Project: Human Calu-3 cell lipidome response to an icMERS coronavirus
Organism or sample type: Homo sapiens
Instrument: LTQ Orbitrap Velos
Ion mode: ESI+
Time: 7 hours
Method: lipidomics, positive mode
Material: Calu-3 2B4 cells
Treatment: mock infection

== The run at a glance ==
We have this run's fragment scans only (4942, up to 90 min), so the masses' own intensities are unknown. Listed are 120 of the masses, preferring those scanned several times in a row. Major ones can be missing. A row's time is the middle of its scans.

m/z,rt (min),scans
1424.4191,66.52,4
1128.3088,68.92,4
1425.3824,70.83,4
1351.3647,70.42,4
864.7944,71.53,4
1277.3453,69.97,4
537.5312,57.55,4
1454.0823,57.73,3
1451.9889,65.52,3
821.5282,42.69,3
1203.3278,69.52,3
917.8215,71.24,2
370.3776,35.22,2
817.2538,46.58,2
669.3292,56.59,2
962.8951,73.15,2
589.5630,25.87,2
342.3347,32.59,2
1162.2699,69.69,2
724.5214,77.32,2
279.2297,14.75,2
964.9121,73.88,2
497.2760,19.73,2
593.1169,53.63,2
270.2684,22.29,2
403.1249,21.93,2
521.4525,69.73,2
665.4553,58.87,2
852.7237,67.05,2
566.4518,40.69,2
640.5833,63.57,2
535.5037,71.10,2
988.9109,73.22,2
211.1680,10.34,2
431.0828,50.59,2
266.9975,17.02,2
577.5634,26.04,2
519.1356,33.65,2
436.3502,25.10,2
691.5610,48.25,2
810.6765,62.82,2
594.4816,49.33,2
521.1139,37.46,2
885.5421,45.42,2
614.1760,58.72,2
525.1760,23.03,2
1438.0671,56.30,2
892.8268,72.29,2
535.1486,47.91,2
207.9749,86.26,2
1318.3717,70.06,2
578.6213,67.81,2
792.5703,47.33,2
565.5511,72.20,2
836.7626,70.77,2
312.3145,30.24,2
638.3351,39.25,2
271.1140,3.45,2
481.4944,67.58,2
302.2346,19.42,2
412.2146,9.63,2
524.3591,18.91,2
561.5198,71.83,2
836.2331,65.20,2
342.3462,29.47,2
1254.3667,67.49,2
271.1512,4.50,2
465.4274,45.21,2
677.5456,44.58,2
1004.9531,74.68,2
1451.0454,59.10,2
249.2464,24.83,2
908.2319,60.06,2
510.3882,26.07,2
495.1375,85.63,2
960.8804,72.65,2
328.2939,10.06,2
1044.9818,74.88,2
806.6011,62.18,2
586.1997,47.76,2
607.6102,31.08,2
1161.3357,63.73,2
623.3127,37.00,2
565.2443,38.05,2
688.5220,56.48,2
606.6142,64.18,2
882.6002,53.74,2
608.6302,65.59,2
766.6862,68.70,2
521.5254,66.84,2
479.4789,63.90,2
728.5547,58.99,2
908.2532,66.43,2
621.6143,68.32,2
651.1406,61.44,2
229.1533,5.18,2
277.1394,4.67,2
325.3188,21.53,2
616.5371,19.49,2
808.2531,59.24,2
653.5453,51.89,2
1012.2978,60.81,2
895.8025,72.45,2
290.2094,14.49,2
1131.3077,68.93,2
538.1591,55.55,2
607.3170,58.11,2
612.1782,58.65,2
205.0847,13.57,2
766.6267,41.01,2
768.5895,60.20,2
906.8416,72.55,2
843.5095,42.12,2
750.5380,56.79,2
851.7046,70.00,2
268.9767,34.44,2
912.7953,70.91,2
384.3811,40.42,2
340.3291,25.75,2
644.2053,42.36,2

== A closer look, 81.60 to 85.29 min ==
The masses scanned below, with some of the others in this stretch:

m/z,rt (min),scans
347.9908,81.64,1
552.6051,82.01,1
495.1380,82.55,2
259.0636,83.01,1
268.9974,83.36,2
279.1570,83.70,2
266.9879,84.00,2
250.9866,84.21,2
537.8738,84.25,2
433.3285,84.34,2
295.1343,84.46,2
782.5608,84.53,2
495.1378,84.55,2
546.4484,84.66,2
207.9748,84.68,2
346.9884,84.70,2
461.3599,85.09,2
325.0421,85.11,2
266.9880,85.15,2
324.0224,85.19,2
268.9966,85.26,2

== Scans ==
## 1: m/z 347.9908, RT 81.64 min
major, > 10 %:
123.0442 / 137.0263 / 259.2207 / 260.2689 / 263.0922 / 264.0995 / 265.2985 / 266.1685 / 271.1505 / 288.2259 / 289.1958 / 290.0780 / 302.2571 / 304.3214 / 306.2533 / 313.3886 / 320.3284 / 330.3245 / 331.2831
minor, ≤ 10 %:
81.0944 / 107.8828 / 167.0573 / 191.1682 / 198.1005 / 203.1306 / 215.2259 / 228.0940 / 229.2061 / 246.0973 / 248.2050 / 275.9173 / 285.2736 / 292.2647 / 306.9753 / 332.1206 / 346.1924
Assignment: Small ions: 123.0442 C7H7O2+.

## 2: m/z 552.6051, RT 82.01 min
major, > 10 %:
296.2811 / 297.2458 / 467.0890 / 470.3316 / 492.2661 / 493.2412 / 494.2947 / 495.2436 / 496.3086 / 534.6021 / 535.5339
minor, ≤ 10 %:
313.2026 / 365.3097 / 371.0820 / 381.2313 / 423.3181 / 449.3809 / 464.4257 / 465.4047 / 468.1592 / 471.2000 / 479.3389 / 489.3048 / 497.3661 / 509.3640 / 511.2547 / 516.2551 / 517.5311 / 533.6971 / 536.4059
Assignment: Ion formula probably C37H78NO+. A better scan would help confirm this.

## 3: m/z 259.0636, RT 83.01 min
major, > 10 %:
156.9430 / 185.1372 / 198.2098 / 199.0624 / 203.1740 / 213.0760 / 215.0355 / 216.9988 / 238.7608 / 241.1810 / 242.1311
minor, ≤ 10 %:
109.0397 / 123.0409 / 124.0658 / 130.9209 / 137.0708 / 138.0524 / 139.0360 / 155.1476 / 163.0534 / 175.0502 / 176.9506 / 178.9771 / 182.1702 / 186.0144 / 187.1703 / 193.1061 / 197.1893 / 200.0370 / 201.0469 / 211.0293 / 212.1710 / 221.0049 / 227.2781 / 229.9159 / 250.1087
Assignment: No confident match or formula.

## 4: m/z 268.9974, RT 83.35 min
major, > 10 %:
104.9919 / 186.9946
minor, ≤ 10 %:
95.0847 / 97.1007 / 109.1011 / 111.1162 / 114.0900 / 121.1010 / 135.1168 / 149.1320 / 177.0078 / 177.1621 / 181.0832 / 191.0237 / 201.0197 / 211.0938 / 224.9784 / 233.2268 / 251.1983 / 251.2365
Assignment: Probably not a sample metabolite as such: salt cluster ion, C6H9O6Na4+.

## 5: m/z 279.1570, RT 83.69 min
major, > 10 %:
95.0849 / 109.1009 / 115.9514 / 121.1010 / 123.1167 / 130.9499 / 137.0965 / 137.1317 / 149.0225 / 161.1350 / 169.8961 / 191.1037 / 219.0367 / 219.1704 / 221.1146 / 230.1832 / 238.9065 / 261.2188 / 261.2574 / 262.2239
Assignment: Small ions: 137.1317 C10H17+, 123.1167 C9H15+, 121.1010 C9H13+, 109.1009 C8H13+, 95.0849 C7H11+.

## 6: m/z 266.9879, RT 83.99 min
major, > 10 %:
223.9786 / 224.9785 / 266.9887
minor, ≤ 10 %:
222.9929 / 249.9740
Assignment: Reads as inorganic or metal-containing ion.

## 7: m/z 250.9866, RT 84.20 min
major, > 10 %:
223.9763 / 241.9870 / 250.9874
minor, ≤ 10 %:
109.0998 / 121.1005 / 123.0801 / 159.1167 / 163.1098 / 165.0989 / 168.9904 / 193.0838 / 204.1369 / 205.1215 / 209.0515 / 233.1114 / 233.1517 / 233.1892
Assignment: Reads as inorganic or metal-containing ion.

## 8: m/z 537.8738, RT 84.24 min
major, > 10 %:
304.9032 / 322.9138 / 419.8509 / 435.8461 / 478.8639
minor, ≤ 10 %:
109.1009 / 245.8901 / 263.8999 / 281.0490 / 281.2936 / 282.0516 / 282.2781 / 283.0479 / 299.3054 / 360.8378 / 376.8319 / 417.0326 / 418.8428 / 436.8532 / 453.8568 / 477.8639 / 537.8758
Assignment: Reads as inorganic or metal-containing ion.

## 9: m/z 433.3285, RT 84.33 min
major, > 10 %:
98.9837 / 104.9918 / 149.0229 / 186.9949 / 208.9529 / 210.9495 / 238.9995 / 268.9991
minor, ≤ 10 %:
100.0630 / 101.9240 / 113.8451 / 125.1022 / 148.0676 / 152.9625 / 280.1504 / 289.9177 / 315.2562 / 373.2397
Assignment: Ion formula probably C27H45O4+. A better scan would help confirm this. Much of the strong signal is not assigned to this ion.

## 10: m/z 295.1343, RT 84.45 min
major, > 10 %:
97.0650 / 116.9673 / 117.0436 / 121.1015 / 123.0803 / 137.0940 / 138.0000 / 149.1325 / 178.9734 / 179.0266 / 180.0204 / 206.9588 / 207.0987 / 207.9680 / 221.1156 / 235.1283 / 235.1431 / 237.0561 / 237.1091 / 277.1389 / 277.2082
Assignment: Small ions: 149.1325 C11H17+, 123.0803 C8H11O+, 97.0650 C6H9O+.

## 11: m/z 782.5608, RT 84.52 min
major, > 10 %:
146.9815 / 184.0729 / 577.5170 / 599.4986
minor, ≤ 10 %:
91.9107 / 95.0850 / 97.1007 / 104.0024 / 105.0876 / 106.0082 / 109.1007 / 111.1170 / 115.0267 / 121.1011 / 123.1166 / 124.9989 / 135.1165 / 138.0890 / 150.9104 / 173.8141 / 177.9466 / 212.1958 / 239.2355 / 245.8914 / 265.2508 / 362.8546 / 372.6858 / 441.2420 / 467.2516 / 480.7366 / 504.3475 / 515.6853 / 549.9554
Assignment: C42H82NNaO8P+; most likely C42H82NO8P as [M+Na]+. No structure assigned. A better scan would help confirm this.
Peak formulas, by exact mass:
  95.0850 = C7H11+
  97.1007 = C7H13+
  109.1007 = C8H13+
  123.1166 = C9H15+
  146.9815 = C2H5NaO4P+
  467.2516 = C23H41NaO6P+
  599.4986 = C37H68NaO4+ (loss of C5H14NO4P)

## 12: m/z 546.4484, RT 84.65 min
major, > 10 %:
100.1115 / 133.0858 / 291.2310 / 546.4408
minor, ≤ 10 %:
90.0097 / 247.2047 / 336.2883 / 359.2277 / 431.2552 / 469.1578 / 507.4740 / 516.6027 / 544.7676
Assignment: Ion formula probably C34H60NO4+. A better scan would help confirm this.
Peak formulas, by exact mass:
  100.1115 = C6H14N+
  247.2047 = C17H27O+
  291.2310 = C19H31O2+
  336.2883 = C21H38NO2+

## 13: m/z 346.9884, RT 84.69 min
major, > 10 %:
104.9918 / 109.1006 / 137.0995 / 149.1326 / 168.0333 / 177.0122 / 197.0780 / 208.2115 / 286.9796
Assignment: Small ions: 109.1006 C8H13+.

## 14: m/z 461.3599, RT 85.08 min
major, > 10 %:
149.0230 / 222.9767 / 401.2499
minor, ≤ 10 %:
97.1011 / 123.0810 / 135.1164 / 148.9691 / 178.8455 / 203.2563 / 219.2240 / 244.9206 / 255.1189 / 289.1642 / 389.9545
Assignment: C29H49O4+; most likely C29H48O4 as [M+H]+. No structure assigned. Class: Benzene and substituted derivatives. A better scan would help confirm this.
Peak formulas, by exact mass:
  97.1011 = C7H13+
  123.0810 = C8H11O+
  135.1164 = C10H15+
  149.0230 = C8H5O3+
Ranked candidates for C29H48O4 [M+H]+:
  1-O-decyl 2-O-undecyl benzene-1,2-dicarboxylate, CCCCCCCCCCCOC(=O)c1ccccc1C(=O)OCCCCCCCCCC 0.12
  2-henicosoxycarbonylbenzoic acid, CCCCCCCCCCCCCCCCCCCCCOC(=O)c1ccccc1C(=O)O 0.04
  1-O-octyl 2-O-tridecyl benzene-1,2-dicarboxylate, CCCCCCCCCCCCCOC(=O)c1ccccc1C(=O)OCCCCCCCC 0.03
  something else 0.81

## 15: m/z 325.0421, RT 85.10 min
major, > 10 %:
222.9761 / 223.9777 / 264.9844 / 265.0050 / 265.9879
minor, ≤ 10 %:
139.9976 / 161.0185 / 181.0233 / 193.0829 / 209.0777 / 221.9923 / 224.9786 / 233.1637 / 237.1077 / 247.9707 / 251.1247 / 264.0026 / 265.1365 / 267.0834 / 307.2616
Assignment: Probably not a sample metabolite as such: calcium adduct ion, CaC16H15NO2S+.

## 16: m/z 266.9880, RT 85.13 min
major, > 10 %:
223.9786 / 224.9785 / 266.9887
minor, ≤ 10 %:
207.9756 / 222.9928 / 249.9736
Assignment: Reads as inorganic or metal-containing ion.

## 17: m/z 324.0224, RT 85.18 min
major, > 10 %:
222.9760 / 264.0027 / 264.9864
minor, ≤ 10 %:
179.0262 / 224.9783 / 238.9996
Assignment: Mass differences fit C2H4O2 to 264.0027. Formula candidates: C8H16KNO8P+, score 0.53. Top candidate: [M+K]+ of C8H16NO8P. Assuming C8H16KNO8P+: fragments: 264.9864 C6H11KO7P+, 264.0027 C6H12KNO6P+, 222.9760 C4H9KO6P+.

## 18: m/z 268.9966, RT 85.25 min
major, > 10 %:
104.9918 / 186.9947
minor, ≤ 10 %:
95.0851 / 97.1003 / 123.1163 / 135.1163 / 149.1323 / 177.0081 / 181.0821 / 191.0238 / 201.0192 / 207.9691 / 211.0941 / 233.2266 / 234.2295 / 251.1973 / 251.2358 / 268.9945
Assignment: Probably not a sample metabolite as such: salt cluster ion, C6H9O6Na4+.

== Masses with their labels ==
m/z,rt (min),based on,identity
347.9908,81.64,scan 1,unlabelled
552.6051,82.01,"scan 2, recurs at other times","tentatively C37H78NO+ (perhaps background, or a peak's tail)"
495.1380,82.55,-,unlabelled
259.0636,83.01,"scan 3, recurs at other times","unlabelled (perhaps background, or a peak's tail)"
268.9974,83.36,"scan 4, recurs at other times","probably a salt cluster ion (perhaps background, or a peak's tail)"
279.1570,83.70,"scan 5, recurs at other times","unlabelled (perhaps background, or a peak's tail)"
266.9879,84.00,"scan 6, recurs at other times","probably an inorganic or metal-containing ion (perhaps background, or a peak's tail)"
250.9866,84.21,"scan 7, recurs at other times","probably an inorganic or metal-containing ion (perhaps background, or a peak's tail)"
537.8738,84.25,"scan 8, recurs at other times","probably an inorganic or metal-containing ion (perhaps background, or a peak's tail)"
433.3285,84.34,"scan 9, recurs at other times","tentatively C27H45O4+ (the spectrum may be mixed) (perhaps background, or a peak's tail)"
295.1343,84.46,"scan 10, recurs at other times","unlabelled (perhaps background, or a peak's tail)"
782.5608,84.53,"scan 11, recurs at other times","probably C42H82NO8P [M+Na]+ (perhaps background, or a peak's tail)"
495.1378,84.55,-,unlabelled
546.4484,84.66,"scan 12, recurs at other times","tentatively C34H60NO4+ (perhaps background, or a peak's tail)"
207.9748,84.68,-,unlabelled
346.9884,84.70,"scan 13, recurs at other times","unlabelled (perhaps background, or a peak's tail)"
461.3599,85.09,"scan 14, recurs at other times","probably C29H48O4 [M+H]+ (perhaps background, or a peak's tail)"
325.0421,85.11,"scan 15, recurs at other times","probably a calcium adduct ion (perhaps background, or a peak's tail)"
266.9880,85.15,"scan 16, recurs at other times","probably an inorganic or metal-containing ion (perhaps background, or a peak's tail)"
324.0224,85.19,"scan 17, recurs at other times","unlabelled (perhaps background, or a peak's tail)"
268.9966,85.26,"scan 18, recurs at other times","probably a salt cluster ion (perhaps background, or a peak's tail)"